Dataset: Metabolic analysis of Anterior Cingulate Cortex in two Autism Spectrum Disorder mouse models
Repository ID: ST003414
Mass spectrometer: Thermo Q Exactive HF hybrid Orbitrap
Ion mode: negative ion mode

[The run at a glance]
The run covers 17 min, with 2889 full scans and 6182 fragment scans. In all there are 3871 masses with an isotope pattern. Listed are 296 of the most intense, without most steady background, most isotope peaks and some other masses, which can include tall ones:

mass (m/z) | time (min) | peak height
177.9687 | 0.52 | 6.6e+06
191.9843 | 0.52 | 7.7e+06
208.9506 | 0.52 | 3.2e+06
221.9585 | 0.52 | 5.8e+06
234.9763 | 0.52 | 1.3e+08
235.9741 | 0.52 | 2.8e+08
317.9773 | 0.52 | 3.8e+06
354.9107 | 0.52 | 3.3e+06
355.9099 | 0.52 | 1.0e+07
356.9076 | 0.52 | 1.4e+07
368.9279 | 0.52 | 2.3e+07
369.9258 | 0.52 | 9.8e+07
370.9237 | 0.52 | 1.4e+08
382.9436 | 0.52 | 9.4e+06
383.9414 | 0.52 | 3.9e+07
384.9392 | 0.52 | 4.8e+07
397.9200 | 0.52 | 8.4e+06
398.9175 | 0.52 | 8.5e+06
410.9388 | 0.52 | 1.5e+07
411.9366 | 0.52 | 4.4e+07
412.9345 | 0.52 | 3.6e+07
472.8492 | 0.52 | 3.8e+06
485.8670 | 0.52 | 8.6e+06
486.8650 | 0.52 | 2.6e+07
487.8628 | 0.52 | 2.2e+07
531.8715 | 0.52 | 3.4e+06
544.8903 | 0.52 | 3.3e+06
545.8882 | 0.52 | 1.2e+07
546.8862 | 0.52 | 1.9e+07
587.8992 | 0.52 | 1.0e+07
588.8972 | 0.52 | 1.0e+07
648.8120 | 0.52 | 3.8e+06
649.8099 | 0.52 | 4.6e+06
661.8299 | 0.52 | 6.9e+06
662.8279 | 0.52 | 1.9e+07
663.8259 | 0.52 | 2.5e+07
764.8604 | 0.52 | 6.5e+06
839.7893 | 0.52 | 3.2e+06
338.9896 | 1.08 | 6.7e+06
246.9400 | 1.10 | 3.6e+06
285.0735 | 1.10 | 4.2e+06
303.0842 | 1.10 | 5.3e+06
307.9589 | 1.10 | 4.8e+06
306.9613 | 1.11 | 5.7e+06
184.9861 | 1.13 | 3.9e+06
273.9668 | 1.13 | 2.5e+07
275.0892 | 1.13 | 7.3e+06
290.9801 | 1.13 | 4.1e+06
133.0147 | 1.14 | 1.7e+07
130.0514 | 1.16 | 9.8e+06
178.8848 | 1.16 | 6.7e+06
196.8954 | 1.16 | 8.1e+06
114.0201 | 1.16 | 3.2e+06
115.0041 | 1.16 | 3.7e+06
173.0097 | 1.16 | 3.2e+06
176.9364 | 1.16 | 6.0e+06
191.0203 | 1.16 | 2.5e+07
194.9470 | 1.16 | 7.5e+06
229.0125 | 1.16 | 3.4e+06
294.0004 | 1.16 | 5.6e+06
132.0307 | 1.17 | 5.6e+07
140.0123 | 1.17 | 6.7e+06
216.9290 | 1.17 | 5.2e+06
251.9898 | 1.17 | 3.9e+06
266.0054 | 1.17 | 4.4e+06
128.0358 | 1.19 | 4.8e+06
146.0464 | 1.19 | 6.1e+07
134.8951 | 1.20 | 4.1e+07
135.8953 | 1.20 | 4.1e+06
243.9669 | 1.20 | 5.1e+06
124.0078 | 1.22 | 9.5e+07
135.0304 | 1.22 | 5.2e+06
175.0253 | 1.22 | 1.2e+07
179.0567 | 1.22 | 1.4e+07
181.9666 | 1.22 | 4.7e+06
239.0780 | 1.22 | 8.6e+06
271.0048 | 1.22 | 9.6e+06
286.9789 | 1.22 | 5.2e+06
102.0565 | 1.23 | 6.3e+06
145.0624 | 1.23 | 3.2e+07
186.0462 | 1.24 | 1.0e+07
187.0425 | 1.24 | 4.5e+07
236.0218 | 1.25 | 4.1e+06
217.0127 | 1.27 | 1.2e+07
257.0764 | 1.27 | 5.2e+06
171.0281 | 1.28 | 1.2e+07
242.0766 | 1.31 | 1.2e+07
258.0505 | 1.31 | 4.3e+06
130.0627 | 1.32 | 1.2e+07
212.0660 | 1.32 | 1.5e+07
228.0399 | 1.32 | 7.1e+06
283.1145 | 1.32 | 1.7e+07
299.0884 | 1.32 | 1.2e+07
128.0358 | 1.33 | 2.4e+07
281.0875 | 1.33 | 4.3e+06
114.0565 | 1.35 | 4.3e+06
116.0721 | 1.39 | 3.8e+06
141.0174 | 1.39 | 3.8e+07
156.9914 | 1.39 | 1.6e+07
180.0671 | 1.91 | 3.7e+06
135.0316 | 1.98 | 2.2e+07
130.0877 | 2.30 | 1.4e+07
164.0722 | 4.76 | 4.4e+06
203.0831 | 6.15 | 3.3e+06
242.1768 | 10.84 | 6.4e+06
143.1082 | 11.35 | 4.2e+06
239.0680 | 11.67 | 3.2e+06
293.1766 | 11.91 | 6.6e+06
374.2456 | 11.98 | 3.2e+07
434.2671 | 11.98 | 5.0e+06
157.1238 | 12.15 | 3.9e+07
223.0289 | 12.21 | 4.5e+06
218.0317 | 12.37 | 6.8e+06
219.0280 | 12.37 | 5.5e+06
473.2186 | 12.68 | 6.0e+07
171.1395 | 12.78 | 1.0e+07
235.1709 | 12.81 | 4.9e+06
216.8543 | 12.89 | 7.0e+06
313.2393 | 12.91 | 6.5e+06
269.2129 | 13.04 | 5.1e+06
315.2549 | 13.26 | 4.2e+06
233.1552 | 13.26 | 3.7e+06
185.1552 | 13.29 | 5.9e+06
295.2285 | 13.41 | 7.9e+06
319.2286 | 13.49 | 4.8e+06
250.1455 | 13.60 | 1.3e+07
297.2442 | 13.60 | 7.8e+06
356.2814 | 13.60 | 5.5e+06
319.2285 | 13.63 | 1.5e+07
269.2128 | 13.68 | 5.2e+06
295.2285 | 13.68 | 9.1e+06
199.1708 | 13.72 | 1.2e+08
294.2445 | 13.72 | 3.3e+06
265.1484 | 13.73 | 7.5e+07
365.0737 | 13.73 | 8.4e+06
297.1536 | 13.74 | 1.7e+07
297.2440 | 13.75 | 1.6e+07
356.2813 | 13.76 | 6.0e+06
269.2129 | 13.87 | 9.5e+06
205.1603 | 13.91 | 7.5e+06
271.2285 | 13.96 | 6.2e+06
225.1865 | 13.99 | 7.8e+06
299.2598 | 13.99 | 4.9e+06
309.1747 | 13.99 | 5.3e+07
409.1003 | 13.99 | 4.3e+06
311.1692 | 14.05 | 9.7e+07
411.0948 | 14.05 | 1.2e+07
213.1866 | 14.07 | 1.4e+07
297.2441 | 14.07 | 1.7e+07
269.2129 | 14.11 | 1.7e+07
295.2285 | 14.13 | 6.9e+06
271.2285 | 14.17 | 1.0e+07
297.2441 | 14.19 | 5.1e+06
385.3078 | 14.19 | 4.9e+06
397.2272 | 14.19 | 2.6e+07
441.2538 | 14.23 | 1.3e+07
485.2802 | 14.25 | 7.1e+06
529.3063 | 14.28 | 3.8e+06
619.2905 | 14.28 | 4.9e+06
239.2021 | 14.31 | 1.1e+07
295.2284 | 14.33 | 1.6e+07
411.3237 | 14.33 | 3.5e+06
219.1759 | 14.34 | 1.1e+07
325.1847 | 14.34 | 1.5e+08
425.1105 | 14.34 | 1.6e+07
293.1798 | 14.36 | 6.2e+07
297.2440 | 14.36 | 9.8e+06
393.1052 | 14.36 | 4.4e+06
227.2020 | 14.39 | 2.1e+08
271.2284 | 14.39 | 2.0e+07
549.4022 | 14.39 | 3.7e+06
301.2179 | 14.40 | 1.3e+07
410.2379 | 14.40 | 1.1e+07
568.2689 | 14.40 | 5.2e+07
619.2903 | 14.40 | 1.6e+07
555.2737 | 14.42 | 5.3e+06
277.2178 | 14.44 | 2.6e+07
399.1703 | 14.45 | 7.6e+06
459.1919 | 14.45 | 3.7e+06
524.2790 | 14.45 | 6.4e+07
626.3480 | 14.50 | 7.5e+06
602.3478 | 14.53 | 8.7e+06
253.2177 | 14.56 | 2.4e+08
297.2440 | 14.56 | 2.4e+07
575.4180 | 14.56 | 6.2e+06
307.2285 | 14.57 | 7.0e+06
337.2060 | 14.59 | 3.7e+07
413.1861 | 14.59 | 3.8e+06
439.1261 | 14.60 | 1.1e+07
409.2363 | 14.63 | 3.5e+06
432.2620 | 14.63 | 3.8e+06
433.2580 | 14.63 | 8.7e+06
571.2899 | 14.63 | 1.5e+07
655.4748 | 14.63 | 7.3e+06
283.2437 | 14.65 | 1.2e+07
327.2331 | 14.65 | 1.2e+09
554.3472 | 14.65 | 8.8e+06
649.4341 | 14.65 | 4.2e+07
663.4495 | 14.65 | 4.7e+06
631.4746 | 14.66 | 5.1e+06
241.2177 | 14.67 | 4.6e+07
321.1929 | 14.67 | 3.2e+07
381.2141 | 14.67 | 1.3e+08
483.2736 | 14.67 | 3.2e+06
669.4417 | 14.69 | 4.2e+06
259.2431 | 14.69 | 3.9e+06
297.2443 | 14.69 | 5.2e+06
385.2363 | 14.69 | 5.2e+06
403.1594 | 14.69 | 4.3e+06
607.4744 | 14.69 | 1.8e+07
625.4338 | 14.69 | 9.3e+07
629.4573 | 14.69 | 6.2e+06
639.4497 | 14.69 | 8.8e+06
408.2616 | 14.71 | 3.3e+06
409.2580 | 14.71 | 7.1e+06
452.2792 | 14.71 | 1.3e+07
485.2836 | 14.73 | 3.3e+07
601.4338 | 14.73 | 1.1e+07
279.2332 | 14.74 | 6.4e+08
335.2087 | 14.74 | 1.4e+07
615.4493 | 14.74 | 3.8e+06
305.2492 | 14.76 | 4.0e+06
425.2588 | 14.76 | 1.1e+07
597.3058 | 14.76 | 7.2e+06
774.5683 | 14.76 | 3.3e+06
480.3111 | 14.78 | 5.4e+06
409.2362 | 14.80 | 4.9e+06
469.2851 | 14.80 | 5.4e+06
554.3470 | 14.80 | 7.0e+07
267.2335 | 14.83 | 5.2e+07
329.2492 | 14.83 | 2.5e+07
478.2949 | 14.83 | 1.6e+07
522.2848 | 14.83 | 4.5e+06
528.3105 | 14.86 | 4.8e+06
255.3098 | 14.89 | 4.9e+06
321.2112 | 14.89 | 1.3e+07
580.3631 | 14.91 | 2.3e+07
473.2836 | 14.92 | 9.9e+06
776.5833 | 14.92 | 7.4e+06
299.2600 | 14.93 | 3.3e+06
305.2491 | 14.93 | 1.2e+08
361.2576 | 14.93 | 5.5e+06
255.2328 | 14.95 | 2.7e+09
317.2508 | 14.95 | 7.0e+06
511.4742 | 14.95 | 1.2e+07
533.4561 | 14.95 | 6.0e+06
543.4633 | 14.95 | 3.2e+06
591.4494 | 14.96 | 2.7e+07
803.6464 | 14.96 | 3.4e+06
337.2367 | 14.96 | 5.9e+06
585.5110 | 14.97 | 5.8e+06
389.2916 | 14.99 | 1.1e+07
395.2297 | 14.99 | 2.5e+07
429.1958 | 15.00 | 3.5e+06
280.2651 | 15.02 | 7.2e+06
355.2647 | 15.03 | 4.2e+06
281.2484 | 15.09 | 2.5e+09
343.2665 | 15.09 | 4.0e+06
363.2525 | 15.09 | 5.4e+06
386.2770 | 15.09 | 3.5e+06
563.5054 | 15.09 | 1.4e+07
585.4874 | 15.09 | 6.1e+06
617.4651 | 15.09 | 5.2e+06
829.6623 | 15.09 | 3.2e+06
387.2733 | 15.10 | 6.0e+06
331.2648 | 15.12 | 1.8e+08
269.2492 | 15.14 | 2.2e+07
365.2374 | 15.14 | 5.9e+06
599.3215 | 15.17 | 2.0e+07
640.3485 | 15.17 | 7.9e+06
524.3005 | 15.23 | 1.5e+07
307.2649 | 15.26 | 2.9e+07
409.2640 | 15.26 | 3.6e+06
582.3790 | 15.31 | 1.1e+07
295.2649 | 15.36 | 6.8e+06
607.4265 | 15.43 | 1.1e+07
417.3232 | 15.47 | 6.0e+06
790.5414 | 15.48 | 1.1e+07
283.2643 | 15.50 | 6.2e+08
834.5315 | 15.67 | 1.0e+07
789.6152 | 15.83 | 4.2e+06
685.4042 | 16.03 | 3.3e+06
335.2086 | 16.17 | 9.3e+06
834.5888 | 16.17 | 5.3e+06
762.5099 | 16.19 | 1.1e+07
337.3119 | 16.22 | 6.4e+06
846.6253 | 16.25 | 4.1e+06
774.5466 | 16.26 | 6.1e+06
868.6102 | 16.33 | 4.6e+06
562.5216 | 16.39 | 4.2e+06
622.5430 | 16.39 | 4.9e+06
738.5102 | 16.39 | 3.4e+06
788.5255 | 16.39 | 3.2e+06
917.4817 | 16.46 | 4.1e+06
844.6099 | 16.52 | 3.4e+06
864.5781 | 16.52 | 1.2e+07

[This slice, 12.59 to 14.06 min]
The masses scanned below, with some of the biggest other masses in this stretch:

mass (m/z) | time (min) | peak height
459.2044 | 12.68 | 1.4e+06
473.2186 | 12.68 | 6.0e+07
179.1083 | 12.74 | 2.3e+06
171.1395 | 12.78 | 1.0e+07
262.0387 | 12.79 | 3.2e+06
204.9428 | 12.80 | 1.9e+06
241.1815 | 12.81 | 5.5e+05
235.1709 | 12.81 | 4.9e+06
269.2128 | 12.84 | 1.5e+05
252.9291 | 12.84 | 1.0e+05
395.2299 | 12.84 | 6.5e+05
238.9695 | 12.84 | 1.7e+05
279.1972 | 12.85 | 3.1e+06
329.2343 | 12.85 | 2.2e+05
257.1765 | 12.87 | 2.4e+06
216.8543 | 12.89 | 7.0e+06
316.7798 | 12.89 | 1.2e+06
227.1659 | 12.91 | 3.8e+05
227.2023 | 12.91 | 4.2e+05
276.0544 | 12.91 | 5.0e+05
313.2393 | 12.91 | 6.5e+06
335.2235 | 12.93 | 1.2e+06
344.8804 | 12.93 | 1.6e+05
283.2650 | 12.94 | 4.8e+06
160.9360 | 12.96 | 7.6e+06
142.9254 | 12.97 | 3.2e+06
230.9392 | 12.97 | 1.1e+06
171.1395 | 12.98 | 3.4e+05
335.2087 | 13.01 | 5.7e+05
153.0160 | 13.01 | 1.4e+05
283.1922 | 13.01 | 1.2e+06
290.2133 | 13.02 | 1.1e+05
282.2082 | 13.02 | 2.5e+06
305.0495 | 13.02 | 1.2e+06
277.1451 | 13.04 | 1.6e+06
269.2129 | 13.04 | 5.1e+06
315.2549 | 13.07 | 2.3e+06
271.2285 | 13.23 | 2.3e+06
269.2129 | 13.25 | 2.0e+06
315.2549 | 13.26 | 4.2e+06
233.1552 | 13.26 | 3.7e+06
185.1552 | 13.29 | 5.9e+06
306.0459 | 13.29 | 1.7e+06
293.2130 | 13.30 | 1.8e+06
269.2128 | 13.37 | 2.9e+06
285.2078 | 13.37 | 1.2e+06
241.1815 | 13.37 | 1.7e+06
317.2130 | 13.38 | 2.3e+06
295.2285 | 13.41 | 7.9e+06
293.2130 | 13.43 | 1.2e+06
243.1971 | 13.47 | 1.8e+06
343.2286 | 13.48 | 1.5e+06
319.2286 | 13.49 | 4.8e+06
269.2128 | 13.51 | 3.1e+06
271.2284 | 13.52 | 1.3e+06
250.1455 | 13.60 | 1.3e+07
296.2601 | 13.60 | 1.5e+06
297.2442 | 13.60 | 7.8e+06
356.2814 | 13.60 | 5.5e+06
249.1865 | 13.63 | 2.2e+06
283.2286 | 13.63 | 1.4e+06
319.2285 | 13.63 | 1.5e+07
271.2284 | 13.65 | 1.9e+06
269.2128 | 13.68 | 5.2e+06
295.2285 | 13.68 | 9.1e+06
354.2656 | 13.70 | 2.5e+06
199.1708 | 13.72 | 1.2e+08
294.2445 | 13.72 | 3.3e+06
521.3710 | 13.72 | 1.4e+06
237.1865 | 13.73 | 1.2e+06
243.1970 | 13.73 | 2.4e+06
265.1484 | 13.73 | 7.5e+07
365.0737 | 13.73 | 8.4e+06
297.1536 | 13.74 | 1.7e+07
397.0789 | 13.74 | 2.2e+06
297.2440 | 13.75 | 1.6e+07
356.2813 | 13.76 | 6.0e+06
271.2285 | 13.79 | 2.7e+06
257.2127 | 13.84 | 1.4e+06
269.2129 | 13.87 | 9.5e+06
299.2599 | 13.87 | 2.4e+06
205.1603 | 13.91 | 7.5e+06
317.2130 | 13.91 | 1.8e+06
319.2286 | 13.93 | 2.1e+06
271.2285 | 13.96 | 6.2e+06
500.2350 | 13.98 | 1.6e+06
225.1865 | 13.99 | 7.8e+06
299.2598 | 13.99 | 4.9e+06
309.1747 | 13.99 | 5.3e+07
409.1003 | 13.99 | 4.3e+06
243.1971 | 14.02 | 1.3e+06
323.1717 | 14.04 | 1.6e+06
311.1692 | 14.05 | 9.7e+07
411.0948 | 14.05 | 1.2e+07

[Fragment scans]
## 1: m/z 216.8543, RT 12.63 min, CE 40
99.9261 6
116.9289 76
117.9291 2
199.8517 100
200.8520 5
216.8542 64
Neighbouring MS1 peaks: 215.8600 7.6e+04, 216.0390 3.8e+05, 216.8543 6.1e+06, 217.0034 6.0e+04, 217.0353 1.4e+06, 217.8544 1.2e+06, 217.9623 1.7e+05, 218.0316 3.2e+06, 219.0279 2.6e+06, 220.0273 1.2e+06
Reads as inorganic or metal-containing ion.

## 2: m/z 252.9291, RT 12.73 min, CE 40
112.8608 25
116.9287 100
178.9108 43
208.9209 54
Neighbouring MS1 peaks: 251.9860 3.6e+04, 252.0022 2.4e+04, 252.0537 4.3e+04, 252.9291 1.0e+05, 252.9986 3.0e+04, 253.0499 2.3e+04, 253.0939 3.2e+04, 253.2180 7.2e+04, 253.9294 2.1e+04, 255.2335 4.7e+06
Reads as inorganic or metal-containing ion. The spectrum may be mixed.

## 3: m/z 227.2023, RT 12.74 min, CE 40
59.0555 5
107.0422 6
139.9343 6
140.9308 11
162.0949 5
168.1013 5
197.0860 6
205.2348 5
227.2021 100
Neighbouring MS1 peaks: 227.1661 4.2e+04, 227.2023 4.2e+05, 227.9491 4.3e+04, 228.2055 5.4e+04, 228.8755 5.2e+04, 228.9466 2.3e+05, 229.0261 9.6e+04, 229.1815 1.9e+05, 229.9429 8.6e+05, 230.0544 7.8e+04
Tentative composition C14H27O2-.

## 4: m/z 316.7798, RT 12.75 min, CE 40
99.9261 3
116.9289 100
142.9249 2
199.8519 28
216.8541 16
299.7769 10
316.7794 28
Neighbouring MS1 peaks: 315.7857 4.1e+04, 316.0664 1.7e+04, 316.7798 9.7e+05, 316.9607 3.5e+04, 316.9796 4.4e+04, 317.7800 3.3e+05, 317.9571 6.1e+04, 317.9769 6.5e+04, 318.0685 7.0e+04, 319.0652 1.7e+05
Reads as inorganic or metal-containing ion.

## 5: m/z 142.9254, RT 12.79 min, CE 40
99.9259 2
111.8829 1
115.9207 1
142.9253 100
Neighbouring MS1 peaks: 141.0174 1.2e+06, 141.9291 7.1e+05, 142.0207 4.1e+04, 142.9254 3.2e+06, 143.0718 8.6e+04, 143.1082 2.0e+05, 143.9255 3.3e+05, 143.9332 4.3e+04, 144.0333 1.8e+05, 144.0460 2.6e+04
Reads as inorganic or metal-containing ion.

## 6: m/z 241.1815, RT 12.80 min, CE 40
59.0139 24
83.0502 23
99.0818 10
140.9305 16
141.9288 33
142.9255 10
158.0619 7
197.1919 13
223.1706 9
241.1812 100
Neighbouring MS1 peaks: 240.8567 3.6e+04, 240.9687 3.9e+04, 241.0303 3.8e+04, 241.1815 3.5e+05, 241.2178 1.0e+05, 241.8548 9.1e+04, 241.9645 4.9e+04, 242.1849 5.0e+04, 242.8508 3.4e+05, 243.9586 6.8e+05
Ion C14H25O3-, likely [M-H]- of C14H26O3; structure open. Class: Fatty Acyls.
Peak formulas, by exact mass: m/z 59.0139 C2H3O2-; m/z 83.0502 C5H7O-; m/z 99.0818 C6H11O-; m/z 197.1919 C13H25O- (CO2 lost); m/z 223.1706 C14H23O2- (H2O lost); m/z 241.1812 precursor

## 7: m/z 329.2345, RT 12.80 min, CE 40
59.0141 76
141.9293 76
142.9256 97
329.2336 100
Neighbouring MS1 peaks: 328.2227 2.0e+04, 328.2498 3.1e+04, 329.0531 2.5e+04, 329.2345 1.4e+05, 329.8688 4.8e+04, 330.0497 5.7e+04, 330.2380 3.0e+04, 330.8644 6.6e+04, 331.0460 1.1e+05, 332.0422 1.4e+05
Tentative composition C18H33O5-. A better scan would help confirm this.

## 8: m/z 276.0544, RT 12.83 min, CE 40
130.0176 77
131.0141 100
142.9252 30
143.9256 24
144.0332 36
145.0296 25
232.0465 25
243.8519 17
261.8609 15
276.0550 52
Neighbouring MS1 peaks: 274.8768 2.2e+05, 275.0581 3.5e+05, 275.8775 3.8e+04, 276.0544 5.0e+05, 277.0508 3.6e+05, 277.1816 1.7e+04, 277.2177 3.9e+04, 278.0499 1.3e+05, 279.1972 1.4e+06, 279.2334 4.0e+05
Ranked ion formulas (unconfirmed): C13H11ClN3O2-, score 0.28. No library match.

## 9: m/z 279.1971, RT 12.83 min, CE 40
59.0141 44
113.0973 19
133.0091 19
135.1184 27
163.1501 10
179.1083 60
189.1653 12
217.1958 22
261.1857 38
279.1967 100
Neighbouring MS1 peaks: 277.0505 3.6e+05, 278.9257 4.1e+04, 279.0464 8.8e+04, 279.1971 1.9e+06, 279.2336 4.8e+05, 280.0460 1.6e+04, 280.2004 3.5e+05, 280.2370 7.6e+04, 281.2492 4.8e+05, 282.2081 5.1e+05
Lipid FA 17:3;O (C17H28O3, [M-H]-), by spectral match. Class: fatty acid.
Peak formulas, by exact mass: m/z 59.0141 C2H3O2-; m/z 113.0973 C7H13O-; m/z 135.1184 C10H15-; m/z 163.1501 C12H19-; m/z 179.1083 C11H15O2-; m/z 189.1653 C14H21- (C3H6O3 lost); m/z 217.1958 C16H25- (CH2O3 lost); m/z 279.1967 precursor

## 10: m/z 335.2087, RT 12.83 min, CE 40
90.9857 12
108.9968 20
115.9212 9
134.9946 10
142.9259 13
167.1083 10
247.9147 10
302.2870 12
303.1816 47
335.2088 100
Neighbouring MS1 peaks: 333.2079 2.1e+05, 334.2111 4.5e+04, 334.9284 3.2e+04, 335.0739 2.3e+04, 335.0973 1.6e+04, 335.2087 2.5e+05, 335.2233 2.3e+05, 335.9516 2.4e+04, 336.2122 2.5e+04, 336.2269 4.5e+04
Precursor loses CH4O to 303.1816. No confident formula. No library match. The spectrum may be mixed.

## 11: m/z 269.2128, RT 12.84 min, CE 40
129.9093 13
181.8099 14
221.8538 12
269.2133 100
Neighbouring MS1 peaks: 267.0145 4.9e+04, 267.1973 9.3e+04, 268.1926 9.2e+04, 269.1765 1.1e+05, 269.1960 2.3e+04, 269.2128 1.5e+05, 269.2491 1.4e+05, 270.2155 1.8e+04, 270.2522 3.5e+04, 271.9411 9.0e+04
Tentative composition C16H29O3-. The spectrum may be mixed.

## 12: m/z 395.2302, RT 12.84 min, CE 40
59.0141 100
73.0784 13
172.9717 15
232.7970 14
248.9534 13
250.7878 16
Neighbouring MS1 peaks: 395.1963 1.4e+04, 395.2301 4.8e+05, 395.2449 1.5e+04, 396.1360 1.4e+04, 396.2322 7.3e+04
Tentative composition C18H35O9-. A better scan would help confirm this.
Peak formulas, by exact mass: m/z 59.0141 C2H3O2-

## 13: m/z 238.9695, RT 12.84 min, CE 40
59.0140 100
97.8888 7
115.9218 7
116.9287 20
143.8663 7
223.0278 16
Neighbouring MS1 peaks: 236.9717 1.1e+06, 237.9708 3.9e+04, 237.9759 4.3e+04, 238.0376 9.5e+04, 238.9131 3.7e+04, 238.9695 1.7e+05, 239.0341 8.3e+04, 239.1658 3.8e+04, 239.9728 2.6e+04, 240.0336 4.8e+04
Ranked ion formulas (unconfirmed): C6H7O6S2-, score 0.20. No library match.

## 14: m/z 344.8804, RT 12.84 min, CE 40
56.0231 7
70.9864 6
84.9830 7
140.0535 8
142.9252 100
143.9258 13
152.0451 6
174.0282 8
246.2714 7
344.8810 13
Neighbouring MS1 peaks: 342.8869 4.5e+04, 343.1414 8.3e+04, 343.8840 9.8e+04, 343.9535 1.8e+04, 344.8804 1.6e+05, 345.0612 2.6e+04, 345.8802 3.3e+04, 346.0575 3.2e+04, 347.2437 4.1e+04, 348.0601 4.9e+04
Reads as inorganic or metal-containing ion. A better scan would help confirm this.

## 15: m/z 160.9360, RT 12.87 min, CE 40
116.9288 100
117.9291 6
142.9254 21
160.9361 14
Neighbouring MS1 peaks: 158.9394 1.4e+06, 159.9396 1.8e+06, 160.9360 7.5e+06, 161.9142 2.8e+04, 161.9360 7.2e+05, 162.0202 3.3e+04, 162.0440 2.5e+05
Reads as inorganic or metal-containing ion.

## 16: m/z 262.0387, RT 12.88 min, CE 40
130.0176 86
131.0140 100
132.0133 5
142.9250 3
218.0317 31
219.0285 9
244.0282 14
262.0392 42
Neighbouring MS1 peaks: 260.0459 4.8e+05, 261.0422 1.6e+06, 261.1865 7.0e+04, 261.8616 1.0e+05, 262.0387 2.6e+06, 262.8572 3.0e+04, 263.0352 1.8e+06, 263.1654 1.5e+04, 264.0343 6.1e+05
Reads as metal adduct ion.

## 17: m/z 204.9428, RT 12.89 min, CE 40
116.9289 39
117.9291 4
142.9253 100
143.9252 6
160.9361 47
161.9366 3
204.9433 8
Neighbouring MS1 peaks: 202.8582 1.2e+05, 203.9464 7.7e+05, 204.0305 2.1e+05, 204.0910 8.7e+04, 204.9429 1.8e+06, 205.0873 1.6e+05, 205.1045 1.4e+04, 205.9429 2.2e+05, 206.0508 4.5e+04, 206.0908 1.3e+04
Reads as inorganic or metal-containing ion.

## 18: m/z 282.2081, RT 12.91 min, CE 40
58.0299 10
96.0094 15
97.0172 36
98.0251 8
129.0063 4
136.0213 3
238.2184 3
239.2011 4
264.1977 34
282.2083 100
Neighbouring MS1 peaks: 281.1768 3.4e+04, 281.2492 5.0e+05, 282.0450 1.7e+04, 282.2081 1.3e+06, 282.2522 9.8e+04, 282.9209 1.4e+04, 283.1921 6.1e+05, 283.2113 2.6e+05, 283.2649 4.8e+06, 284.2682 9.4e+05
Tentatively the lipid FA 16:2;O2 amide (C16H29NO3, [M-H]-).
Peak formulas, by exact mass: m/z 58.0299 C2H4NO-; m/z 96.0094 C4H2NO2-; m/z 97.0172 C4H3NO2-•; m/z 98.0251 C4H4NO2-; m/z 238.2184 C15H28NO- (CO2 lost); m/z 264.1977 C16H26NO2- (H2O lost); m/z 282.2083 precursor

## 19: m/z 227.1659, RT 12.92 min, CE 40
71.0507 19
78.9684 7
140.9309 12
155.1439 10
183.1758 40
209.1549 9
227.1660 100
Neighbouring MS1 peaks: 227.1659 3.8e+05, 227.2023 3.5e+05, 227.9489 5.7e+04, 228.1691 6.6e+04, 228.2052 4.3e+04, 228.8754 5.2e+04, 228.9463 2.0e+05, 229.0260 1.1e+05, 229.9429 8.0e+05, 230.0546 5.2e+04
Ion C13H23O3-, likely [M-H]- of C13H24O3; structure open.
Possible structures for C13H24O3 [M-H]- (probability): 11-oxotridecanoic acid, CCC(=O)CCCCCCCCCC(=O)O (0.23); 4-oxotridecanoic acid, CCCCCCCCCC(=O)CCC(=O)O (0.11); 10-keto tridecanoic acid, CCCC(=O)CCCCCCCCC(=O)O (0.04); 12-keto tridecanoic acid, CC(=O)CCCCCCCCCCC(=O)O (0.03); something else (0.59)
Peak formulas, by exact mass: m/z 71.0507 C4H7O-; m/z 155.1439 C10H19O- (C3H4O2 lost); m/z 183.1758 C12H23O- (CO2 lost); m/z 209.1549 C13H21O2- (H2O lost); m/z 227.1660 precursor

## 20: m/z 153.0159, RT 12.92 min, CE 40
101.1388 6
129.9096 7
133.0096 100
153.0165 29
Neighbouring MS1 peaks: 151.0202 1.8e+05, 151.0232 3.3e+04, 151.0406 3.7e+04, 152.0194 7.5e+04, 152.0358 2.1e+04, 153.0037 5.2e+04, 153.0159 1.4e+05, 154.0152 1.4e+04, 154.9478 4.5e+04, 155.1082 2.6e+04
Tentative composition C8H3F2O-. A better scan would help confirm this.

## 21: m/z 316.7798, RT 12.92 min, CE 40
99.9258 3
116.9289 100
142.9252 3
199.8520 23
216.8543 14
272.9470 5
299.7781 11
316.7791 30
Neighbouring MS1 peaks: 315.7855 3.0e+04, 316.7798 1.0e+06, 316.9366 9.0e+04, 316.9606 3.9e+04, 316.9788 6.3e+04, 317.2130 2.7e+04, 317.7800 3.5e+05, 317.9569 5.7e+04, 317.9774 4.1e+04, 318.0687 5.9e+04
Reads as inorganic or metal-containing ion.

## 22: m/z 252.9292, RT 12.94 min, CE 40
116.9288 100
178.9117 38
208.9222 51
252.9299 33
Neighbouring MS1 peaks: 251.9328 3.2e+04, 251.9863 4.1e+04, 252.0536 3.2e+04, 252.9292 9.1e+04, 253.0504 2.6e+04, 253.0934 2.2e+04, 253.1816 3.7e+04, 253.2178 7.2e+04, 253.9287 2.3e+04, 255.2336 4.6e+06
Reads as inorganic or metal-containing ion. The spectrum may be mixed.

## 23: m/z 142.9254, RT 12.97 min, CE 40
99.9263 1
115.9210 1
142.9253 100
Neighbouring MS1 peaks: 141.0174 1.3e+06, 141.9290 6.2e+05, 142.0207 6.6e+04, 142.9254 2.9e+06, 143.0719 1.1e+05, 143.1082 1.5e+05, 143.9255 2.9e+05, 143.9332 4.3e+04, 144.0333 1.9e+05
Tentative composition C3BrN2-.

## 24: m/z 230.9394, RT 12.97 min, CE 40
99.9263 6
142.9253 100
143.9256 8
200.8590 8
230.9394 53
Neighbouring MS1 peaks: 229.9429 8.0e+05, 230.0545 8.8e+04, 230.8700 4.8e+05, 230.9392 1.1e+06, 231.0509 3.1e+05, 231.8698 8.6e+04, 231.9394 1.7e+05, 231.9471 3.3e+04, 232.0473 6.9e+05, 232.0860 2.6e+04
Reads as inorganic or metal-containing ion.

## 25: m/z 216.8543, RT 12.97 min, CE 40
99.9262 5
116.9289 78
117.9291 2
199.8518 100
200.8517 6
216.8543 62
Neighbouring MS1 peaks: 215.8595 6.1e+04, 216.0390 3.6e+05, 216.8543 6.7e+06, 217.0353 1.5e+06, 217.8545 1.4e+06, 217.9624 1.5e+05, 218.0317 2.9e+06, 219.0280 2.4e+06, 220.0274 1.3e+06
Reads as inorganic or metal-containing ion.

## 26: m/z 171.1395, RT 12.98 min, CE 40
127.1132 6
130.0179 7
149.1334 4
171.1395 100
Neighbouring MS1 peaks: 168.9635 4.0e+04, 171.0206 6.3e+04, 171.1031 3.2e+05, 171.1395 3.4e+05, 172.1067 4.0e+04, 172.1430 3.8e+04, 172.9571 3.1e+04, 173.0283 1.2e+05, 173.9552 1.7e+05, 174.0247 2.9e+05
Ion C10H19O2-, likely [M-H]- of C10H20O2; structure open. The spectrum may be mixed.

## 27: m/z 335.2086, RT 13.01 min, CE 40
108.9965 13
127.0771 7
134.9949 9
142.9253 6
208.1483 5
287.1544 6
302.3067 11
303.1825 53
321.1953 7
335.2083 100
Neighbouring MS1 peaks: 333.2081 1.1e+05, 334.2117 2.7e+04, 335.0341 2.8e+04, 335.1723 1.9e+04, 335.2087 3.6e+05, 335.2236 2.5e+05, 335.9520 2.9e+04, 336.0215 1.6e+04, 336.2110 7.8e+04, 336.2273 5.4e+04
Tentative composition C16H31O7-. Another ion of the same compound would help confirm this.
Peak formulas, by exact mass: m/z 127.0771 C7H11O2-; m/z 134.9949 C3H3O6-; m/z 208.1483 C13H20O2-•; m/z 303.1825 C15H27O6- (CH4O lost); m/z 335.2083 precursor

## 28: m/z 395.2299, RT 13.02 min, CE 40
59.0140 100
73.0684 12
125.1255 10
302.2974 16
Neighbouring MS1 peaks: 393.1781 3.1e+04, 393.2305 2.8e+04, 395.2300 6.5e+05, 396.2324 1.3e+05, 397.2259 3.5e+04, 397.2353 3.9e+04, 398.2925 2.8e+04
Tentative composition C18H35O9-. A better scan would help confirm this.
Peak formulas, by exact mass: m/z 59.0140 C2H3O2-

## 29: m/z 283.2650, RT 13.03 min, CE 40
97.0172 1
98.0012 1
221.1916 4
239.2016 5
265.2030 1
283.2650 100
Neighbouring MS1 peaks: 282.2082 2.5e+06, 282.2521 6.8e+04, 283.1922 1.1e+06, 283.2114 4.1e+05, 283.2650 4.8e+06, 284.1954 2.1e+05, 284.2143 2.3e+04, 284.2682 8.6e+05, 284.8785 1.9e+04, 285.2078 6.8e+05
Ion formula C18H35O2-; adduct and structure open. Class: Fatty Acyls. May be an in-source fragment.
Peak formulas, by exact mass: m/z 221.1916 C15H25O-; m/z 239.2016 C15H27O2- (C3H8 lost); m/z 283.2650 precursor

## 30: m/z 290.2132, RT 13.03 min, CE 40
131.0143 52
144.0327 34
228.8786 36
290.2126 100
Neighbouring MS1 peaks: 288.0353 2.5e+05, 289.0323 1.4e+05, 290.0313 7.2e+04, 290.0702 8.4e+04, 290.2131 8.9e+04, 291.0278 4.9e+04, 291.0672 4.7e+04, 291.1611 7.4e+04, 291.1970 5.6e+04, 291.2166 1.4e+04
Tentative composition C18H28NO2-. The spectrum may be mixed.

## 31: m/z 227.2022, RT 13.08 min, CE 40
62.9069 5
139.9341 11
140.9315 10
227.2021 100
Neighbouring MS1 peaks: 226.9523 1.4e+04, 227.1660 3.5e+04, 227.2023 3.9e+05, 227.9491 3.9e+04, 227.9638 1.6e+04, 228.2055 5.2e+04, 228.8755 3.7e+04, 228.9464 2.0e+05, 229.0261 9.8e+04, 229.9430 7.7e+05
Ion formula C14H27O2-; adduct and structure open.

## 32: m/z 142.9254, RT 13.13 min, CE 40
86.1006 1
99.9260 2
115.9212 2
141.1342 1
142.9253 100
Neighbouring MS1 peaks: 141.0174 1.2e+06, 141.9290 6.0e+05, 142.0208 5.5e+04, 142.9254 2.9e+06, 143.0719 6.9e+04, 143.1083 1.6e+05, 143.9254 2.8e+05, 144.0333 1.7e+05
Reads as inorganic or metal-containing ion.

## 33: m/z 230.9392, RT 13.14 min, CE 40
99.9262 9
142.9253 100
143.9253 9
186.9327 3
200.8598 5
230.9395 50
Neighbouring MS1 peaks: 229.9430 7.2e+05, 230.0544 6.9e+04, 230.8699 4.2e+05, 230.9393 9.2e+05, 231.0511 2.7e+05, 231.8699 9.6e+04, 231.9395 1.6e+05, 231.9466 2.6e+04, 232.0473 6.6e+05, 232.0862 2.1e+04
Reads as inorganic or metal-containing ion.

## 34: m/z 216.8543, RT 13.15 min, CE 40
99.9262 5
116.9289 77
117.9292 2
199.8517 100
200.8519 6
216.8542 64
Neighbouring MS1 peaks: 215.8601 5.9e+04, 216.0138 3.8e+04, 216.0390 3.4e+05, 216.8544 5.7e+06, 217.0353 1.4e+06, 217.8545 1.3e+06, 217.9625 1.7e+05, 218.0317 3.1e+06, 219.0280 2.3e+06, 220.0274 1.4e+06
Reads as inorganic or metal-containing ion.

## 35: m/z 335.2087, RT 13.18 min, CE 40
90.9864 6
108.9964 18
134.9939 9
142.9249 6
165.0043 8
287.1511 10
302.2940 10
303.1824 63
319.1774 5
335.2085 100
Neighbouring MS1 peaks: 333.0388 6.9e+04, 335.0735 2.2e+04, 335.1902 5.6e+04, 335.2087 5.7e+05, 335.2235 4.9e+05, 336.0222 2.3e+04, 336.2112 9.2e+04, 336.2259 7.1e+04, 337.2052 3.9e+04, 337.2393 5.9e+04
Precursor loses CH4O to 303.1824. Ranked ion formulas (unconfirmed): C16H31O7-, score 0.85. Top candidate: [M-H]- of C16H32O7. Under C16H31O7-: assigned ions: 319.1774 C15H27O7-, 303.1824 C15H27O6-, 287.1511 C14H23O6-, 165.0043 C4H5O7-, 134.9939 C3H3O6-. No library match. The spectrum may be mixed.

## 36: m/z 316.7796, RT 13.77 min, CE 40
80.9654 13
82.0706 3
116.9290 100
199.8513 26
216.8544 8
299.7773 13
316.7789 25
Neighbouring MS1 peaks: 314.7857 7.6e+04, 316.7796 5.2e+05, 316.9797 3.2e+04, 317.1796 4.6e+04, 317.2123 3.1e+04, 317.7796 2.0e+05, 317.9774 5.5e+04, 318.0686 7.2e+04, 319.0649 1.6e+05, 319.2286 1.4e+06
Reads as inorganic or metal-containing ion.

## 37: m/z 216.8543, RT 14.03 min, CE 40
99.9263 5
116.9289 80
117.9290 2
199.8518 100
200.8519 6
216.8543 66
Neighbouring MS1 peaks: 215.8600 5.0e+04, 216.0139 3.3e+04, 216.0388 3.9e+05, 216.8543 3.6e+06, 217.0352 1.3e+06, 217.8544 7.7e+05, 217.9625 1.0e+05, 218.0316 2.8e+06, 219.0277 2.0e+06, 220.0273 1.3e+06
Reads as inorganic or metal-containing ion.

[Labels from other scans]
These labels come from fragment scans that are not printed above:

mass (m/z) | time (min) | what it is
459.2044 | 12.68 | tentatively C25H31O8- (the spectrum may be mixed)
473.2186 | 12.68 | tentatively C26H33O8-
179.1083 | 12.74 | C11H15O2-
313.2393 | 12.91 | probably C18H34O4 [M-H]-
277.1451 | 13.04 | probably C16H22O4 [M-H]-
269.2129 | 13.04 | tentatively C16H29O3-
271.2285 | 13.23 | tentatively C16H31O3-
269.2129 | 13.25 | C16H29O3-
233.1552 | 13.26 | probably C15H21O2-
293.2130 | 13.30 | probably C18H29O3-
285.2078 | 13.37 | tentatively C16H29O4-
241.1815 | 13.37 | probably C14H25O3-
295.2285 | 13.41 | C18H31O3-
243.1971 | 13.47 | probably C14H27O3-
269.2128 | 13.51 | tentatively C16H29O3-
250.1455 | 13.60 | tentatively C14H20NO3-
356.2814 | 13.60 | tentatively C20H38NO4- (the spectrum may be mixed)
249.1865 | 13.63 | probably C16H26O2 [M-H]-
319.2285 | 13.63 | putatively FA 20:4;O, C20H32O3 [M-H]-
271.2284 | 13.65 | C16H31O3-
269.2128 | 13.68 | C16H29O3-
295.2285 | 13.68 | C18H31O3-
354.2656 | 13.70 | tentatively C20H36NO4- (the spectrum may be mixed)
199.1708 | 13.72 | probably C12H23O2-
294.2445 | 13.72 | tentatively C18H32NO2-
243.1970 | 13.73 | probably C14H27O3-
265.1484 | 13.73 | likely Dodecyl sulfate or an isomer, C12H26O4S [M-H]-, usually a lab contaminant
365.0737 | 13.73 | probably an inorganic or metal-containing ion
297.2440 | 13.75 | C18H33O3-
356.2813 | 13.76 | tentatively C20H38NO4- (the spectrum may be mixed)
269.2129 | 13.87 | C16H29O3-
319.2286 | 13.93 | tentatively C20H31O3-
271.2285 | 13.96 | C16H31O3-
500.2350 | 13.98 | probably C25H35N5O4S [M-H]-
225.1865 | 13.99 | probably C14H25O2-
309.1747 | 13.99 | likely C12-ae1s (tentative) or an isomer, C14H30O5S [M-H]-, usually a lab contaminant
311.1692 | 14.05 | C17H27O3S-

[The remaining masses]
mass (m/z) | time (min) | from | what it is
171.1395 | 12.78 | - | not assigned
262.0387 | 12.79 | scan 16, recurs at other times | probably a metal adduct ion (perhaps background, or a peak's tail)
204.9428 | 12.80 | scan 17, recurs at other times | probably an inorganic or metal-containing ion (perhaps background, or a peak's tail)
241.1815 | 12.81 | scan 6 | probably C14H26O3 [M-H]-
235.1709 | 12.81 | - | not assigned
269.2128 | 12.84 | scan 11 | tentatively C16H29O3- (the spectrum may be mixed)
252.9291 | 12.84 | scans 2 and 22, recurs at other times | probably an inorganic or metal-containing ion (perhaps background, or a peak's tail)
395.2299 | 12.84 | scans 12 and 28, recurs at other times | tentatively C18H35O9- (perhaps background, or a peak's tail)
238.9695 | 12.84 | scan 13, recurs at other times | not assigned (perhaps background, or a peak's tail)
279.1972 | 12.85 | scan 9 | putatively FA 17:3;O, C17H28O3 [M-H]-
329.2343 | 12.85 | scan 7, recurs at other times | tentatively C18H33O5- (perhaps background, or a peak's tail)
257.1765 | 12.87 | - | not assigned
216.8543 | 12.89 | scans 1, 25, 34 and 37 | probably an inorganic or metal-containing ion
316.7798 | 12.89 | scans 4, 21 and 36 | probably an inorganic or metal-containing ion
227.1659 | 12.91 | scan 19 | probably C13H24O3 [M-H]-
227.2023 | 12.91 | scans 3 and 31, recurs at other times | tentatively C14H27O2- (perhaps background, or a peak's tail)
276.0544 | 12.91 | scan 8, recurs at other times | not assigned (perhaps background, or a peak's tail)
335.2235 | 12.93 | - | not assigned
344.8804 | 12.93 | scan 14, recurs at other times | probably an inorganic or metal-containing ion (perhaps background, or a peak's tail)
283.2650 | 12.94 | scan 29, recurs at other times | C18H35O2- (perhaps background, or a peak's tail)
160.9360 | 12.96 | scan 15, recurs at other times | probably an inorganic or metal-containing ion (perhaps background, or a peak's tail)
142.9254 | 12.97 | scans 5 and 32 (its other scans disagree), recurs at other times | probably an inorganic or metal-containing ion (perhaps background, or a peak's tail)
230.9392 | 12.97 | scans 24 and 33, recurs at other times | probably an inorganic or metal-containing ion (perhaps background, or a peak's tail)
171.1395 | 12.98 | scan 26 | probably C10H20O2 [M-H]- (the spectrum may be mixed)
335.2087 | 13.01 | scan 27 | tentatively C16H31O7-
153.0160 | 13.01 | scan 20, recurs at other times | tentatively C8H3F2O- (perhaps background, or a peak's tail)
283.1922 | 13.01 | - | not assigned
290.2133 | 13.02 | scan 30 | tentatively C18H28NO2- (the spectrum may be mixed)
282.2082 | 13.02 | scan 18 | tentatively FA 16:2;O2 amide, C16H29NO3 [M-H]-
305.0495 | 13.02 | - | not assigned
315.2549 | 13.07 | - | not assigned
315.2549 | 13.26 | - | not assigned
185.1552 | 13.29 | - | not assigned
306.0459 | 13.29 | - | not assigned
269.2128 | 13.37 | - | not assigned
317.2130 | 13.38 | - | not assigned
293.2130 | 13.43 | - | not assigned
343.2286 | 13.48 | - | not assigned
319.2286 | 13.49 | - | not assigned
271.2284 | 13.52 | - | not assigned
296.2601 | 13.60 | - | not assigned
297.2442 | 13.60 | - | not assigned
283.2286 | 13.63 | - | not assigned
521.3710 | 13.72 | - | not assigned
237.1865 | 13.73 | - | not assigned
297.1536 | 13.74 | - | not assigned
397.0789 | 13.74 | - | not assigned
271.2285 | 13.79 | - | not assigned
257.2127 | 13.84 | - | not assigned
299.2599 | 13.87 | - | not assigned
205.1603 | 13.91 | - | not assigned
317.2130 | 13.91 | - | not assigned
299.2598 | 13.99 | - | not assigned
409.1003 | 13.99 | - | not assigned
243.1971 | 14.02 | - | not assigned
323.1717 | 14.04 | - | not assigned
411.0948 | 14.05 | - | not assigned